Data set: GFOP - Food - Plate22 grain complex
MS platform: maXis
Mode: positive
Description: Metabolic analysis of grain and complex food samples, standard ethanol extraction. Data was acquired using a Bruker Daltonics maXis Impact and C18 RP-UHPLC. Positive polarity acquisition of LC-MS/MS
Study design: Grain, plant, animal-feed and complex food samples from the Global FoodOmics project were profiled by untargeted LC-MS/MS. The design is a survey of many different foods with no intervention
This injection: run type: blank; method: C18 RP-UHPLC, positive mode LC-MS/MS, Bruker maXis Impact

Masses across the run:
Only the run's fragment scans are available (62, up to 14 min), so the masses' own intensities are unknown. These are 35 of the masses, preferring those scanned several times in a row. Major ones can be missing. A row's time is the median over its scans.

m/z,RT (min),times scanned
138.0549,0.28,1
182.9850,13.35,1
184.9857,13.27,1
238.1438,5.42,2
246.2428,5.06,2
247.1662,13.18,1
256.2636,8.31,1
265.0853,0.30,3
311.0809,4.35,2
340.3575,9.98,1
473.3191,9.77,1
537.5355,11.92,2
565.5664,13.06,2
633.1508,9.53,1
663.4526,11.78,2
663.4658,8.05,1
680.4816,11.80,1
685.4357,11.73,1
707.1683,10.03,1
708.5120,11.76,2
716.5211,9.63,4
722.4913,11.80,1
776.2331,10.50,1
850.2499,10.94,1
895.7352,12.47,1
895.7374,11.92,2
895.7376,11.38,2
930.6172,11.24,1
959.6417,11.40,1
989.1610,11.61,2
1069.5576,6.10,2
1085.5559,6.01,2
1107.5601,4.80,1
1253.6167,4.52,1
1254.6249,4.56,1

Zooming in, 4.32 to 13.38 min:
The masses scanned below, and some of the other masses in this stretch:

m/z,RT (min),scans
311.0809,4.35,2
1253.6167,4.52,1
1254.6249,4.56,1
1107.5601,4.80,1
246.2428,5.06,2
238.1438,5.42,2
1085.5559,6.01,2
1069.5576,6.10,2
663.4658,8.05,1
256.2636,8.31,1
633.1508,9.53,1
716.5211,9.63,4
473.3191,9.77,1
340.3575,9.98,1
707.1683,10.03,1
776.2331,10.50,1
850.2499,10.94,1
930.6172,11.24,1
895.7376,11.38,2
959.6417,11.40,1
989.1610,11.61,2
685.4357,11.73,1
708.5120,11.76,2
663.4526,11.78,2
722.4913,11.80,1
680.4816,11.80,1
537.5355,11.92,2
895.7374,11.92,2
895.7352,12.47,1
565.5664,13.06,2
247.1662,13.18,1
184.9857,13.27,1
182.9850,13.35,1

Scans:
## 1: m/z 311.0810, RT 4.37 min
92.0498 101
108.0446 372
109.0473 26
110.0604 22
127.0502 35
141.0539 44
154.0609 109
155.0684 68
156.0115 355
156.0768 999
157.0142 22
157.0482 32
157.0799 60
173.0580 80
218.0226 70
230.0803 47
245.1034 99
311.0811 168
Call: [M+H]+ of C12H14N4O4S, probably Sulfadimethoxine, COc1cc(NS(=O)(=O)c2ccc(N)cc2)nc(OC)n1. (p = 0.79).
Annotated peaks:
92.0498 C6H6N+
108.0446 C6H6NO+
141.0539 C7H9O3+
154.0609 C6H8N3O2+
156.0115 C6H6NO2S+
156.0768 C6H10N3O2+
218.0226 C6H8N3O4S+ (loss of C6H7N)
245.1034 C12H13N4O2+ (loss of H2O2S)
311.0811 precursor
Possible structures for C12H14N4O4S [M+H]+ (probability):
Sulfadimethoxine, COc1cc(NS(=O)(=O)c2ccc(N)cc2)nc(OC)n1, p=0.79
sulphamoprine, COc1cc(OC)nc(NS(=O)(=O)c2ccc(N)cc2)n1, p=0.09
Sulfadoxine, COc1ncnc(NS(=O)(=O)c2ccc(N)cc2)c1OC, p=0.05
other, p=0.07

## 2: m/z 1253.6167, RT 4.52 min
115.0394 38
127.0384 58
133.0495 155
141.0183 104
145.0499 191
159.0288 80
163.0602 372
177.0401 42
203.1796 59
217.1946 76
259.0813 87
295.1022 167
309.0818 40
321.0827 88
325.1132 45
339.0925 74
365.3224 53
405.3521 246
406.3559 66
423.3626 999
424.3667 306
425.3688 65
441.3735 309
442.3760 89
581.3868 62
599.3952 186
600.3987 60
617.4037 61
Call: Tentatively CC1(C)CC(OC2OCC(O)C(O)C2OC2OC(CO)C(O)C(O)C2O)C2(C)CCC3(C)C(=CCC4C5(C)CCC(OC6OC(C(=O)O)C(O)C(O)C6OC6OC(CO)C(O)C(O)C6OC6OC(CO)C(O)C(O)C6O)C(C)(CO)C5CCC43C)C2C1 or a related isomer (C59H96O28, [M+H]+). (p = 0.51).
Annotated peaks:
127.0384 C6H7O3+
133.0495 C5H9O4+
141.0183 C6H5O4+
145.0499 C6H9O4+
159.0288 C6H7O5+
163.0602 C6H11O5+
177.0401 C6H9O6+
203.1796 C15H23+
217.1946 C16H25+
259.0813 C11H15O7+
295.1022 C11H19O9+
321.0827 C12H17O10+
325.1132 C12H21O10+
339.0925 C12H19O11+
405.3521 C30H45+
423.3626 C30H47O+
441.3735 C30H49O2+

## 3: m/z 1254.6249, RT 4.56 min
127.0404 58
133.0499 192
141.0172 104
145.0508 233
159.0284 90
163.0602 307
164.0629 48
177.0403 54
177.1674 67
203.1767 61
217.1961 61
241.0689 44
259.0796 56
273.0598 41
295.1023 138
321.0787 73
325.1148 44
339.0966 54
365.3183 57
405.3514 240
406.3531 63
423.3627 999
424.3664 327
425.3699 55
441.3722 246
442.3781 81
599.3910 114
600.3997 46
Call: The ion is C59H97O28+. The selected precursor is its M+1 isotope peak. (p = 0.97)

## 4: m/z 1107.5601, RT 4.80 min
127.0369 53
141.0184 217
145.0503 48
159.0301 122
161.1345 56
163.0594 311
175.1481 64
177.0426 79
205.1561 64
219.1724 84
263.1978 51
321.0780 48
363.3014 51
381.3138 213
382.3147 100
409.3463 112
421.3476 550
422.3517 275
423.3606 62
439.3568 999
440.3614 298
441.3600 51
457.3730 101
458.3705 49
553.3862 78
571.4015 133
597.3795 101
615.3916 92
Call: Tentatively CC1(C)CC2C3=CCC4C5(C)CCC(OC6OC(C(=O)O)C(O)C(O)C6OC6OC(CO)C(O)C(O)C6O)C(C)(CO)C5CCC4(C)C3(C)CCC2(C)C(OC2OCC(O)C(O)C2OC2OC(CO)C(O)C(O)C2O)C1O or a related isomer (C53H86O24, [M+H]+). (p = 0.53). Likely class: Organooxygen compounds.
Annotated peaks:
141.0184 C6H5O4+
145.0503 C6H9O4+
163.0594 C6H11O5+
175.1481 C13H19+
381.3138 C27H41O+
409.3463 C29H45O+
421.3476 C30H45O+
423.3606 C30H47O+
439.3568 C30H47O2+
615.3916 C36H55O8+

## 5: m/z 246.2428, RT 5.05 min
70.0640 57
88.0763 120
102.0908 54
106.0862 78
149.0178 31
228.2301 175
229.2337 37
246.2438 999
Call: The ion is C14H32NO2+. This scan alone may not settle the call.

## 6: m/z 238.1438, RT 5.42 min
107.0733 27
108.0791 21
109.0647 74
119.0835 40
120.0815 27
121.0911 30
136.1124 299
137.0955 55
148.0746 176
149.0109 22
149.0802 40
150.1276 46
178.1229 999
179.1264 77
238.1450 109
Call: Likely formula C13H19NO3 ([M+H]+, ion C13H20NO3+). (p = 0.85).
Annotated peaks:
109.0647 C7H9O+
136.1124 C9H14N+
137.0955 C9H13O+
150.1276 C10H16N+ (loss of C3H4O3)
178.1229 C11H16NO+ (loss of C2H4O2)
238.1450 precursor

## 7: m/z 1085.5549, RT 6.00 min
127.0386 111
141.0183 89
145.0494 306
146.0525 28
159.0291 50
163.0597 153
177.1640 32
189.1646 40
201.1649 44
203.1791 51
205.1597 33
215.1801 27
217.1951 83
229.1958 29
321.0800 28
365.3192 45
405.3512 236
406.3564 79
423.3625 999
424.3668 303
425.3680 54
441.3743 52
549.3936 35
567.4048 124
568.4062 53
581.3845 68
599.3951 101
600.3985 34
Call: Likely CC1=C(O)C(=O)CC(OC2CC(C)(C)CC3C4=CCC5C6(C)CCC(OC7OC(C(=O)O)C(O)C(O)C7OC7OC(CO)C(O)C(O)C7OC7OC(CO)C(O)C(O)C7O)C(C)(CO)C6CCC5(C)C4(C)CCC23C)O1 or a close isomer (C54H84O22, [M+H]+). (p = 0.70). Likely class: Prenol lipids.
Annotated peaks:
127.0386 C6H7O3+
141.0183 C6H5O4+
145.0494 C6H9O4+
159.0291 C6H7O5+
163.0597 C6H11O5+
203.1791 C15H23+
217.1951 C16H25+
365.3192 C27H41+
405.3512 C30H45+
423.3625 C30H47O+
441.3743 C30H49O2+
599.3951 C36H55O7+

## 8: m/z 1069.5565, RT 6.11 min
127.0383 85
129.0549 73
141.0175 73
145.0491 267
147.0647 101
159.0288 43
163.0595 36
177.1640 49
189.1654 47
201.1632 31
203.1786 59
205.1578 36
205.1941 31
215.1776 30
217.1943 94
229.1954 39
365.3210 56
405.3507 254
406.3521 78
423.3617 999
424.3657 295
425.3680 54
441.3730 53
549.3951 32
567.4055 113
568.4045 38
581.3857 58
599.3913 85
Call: Likely Soyasaponin bg, CC1=C(O)C(=O)CC(OC2CC(C)(C)CC3C4=CCC5C6(C)CCC(OC7OC(C(=O)O)C(O)C(O)C7OC7OC(CO)C(O)C(O)C7OC7OC(C)C(O)C(O)C7O)C(C)(CO)C6CCC5(C)C4(C)CCC23C)O1 or a close isomer (C54H84O21, [M+H]+). (p = 0.72).
Annotated peaks:
127.0383 C6H7O3+
129.0549 C6H9O3+
141.0175 C6H5O4+
145.0491 C6H9O4+
147.0647 C6H11O4+
159.0288 C6H7O5+
177.1640 C13H21+
203.1786 C15H23+
217.1943 C16H25+
365.3210 C27H41+
405.3507 C30H45+
423.3617 C30H47O+
441.3730 C30H49O2+

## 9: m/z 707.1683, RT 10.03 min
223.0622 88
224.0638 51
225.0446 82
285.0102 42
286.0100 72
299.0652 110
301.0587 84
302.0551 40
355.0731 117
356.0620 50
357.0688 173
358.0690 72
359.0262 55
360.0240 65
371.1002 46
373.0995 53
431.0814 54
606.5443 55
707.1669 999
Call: Likely siloxane background ion. This scan alone may not settle the call. (p = 0.93)

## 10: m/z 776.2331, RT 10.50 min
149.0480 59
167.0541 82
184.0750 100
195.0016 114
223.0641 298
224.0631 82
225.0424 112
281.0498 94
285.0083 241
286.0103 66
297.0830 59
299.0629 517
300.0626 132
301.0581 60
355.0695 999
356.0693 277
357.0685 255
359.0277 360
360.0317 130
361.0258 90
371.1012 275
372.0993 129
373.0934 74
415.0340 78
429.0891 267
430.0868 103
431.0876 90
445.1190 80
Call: Likely siloxane background ion. (p = 0.95)

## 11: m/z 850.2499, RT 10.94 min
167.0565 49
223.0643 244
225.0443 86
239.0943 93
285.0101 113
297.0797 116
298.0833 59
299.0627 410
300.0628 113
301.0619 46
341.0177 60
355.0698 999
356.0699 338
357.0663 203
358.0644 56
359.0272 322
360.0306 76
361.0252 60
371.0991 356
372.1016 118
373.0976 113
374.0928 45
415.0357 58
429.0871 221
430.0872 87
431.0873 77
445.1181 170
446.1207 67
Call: Likely siloxane background ion. (p = 0.95)

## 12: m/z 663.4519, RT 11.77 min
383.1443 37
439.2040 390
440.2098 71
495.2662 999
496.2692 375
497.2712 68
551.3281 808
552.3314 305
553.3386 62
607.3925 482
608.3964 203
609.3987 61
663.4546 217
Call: [M+H]+ of Tris(2,4-di-tert-butylphenyl)phosphate (C42H63O4P); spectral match. CC(C)(C)c1ccc(OP(=O)(Oc2ccc(C(C)(C)C)cc2C(C)(C)C)Oc2ccc(C(C)(C)C)cc2C(C)(C)C)c(C(C)(C)C)c1.
Annotated peaks:
439.2040 C26H32O4P+
495.2662 C30H40O4P+
551.3281 C34H48O4P+
607.3925 C38H56O4P+ (loss of C4H8)
663.4546 precursor

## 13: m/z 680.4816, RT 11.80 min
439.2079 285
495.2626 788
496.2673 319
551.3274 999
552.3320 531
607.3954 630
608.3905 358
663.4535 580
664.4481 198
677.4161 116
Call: Comes out with scan 12, and together they fit one molecule, C42H63O4P, as [M+H]+ there and [M+NH4]+ here. So this ion is probably C42H67NO4P+.

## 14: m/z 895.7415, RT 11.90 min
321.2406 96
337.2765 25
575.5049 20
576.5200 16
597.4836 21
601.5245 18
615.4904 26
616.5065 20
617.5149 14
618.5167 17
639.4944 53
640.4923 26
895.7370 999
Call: Tentative composition C55H100NaO7+.
Annotated peaks:
321.2406 C18H34NaO3+
575.5049 C37H67O4+
597.4836 C37H66NaO4+
639.4944 C39H68NaO5+
895.7370 precursor

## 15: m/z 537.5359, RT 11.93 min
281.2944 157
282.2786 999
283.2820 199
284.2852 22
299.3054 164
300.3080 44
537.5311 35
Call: Tentatively N-[2-(hexadecanoylamino)ethyl]hexadecanamide, CCCCCCCCCCCCCCCC(=O)NCCNC(=O)CCCCCCCCCCCCCCC or a related isomer (C34H68N2O2, [M+H]+). (p = 0.68).
Annotated peaks:
281.2944 C18H37N2+
282.2786 C18H36NO+
299.3054 C18H39N2O+
537.5311 precursor

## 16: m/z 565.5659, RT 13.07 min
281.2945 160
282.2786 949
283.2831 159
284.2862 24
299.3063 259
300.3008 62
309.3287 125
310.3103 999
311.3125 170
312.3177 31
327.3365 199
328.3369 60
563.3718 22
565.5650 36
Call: Likely N-[2-(hexadecanoylamino)ethyl]octadecanamide, CCCCCCCCCCCCCCCCCC(=O)NCCNC(=O)CCCCCCCCCCCCCCC or a close isomer (C36H72N2O2, [M+H]+). (p = 0.73). Likely class: Fatty Acyls.
Annotated peaks:
281.2945 C18H37N2+
282.2786 C18H36NO+
299.3063 C18H39N2O+
310.3103 C20H40NO+
327.3365 C20H43N2O+
565.5650 precursor

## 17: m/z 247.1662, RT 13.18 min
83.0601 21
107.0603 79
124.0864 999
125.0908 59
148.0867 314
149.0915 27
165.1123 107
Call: Tentative composition C12H19N6+. (p = 0.74).
Annotated peaks:
107.0603 C6H7N2+
124.0864 C6H10N3+
148.0867 C8H10N3+ (loss of C4H9N3)

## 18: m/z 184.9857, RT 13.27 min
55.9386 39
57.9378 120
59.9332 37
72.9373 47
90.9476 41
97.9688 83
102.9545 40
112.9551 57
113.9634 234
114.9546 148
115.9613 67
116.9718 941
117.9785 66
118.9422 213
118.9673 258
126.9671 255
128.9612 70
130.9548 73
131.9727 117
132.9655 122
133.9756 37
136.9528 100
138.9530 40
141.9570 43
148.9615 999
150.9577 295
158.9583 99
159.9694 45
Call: Likely inorganic or metal-containing ion. (p = 0.80)

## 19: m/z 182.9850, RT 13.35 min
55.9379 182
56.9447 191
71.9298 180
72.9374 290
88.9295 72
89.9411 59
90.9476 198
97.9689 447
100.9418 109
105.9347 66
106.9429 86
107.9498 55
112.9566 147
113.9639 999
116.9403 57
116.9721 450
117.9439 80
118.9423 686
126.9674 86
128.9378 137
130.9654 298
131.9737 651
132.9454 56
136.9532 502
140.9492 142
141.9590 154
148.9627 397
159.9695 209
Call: Likely inorganic or metal-containing ion. (p = 0.80)

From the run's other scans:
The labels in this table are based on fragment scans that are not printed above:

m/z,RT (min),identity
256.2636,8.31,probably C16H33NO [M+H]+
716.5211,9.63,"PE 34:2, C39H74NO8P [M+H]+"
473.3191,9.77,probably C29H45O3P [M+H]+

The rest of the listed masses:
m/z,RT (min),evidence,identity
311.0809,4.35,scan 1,"likely Sulfadimethoxine, C12H14N4O4S [M+H]+, often an added standard"
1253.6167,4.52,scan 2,"tentatively CC1(C)CC(OC2OCC(O)C(O)C2OC2OC(CO)C(O)C(O)C2O)C2(C)CCC3(C)C(=CCC4C5(C)CCC(OC6OC(C(=O)O)C(O)C(O)C6OC6OC(CO)C(O)C(O)C6OC6OC(CO)C(O)C(O)C6O)C(C)(CO)C5CCC43C)C2C1 or an isomer, C59H96O28 [M+H]+"
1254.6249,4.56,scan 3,perhaps an isotope peak of C59H97O28+
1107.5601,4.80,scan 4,"tentatively CC1(C)CC2C3=CCC4C5(C)CCC(OC6OC(C(=O)O)C(O)C(O)C6OC6OC(CO)C(O)C(O)C6O)C(C)(CO)C5CCC4(C)C3(C)CCC2(C)C(OC2OCC(O)C(O)C2OC2OC(CO)C(O)C(O)C2O)C1O or an isomer, C53H86O24 [M+H]+"
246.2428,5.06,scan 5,probably C14H32NO2+
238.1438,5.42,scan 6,probably C13H19NO3 [M+H]+
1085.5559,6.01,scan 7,"likely CC1=C(O)C(=O)CC(OC2CC(C)(C)CC3C4=CCC5C6(C)CCC(OC7OC(C(=O)O)C(O)C(O)C7OC7OC(CO)C(O)C(O)C7OC7OC(CO)C(O)C(O)C7O)C(C)(CO)C6CCC5(C)C4(C)CCC23C)O1 or an isomer, C54H84O22 [M+H]+"
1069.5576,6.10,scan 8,"likely Soyasaponin bg or an isomer, C54H84O21 [M+H]+"
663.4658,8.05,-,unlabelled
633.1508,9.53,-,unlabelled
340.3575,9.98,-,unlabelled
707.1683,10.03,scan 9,probably a siloxane background ion
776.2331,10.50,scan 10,probably a siloxane background ion
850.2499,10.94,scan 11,probably a siloxane background ion
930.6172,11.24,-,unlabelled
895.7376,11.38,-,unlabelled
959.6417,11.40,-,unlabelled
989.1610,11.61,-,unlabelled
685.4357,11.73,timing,"probably [M+Na]+ of the molecule that gives 663.4526 (putatively Tris(2,4-di-tert-butylphenyl)phosphate), usually a lab contaminant"
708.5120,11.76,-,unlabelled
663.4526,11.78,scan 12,"putatively Tris(2,4-di-tert-butylphenyl)phosphate, C42H63O4P [M+H]+, usually a lab contaminant"
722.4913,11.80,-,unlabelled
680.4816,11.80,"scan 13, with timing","probably [M+NH4]+ of the molecule that gives 663.4526 (putatively Tris(2,4-di-tert-butylphenyl)phosphate), usually a lab contaminant"
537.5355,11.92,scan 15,"tentatively N-[2-(hexadecanoylamino)ethyl]hexadecanamide or an isomer, C34H68N2O2 [M+H]+, usually a lab contaminant"
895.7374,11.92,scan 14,tentatively C55H100NaO7+
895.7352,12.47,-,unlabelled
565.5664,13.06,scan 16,"likely N-[2-(hexadecanoylamino)ethyl]octadecanamide or an isomer, C36H72N2O2 [M+H]+, usually a lab contaminant"
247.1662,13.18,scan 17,tentatively C12H19N6+
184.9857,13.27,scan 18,probably an inorganic or metal-containing ion
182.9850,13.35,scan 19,probably an inorganic or metal-containing ion

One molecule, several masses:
- At 11.78 min, 3 masses probably come from one molecule, putatively Tris(2,4-di-tert-butylphenyl)phosphate (C42H63O4P), usually a lab contaminant: 663.4526 [M+H]+, 685.4357 [M+Na]+ and 680.4816 [M+NH4]+.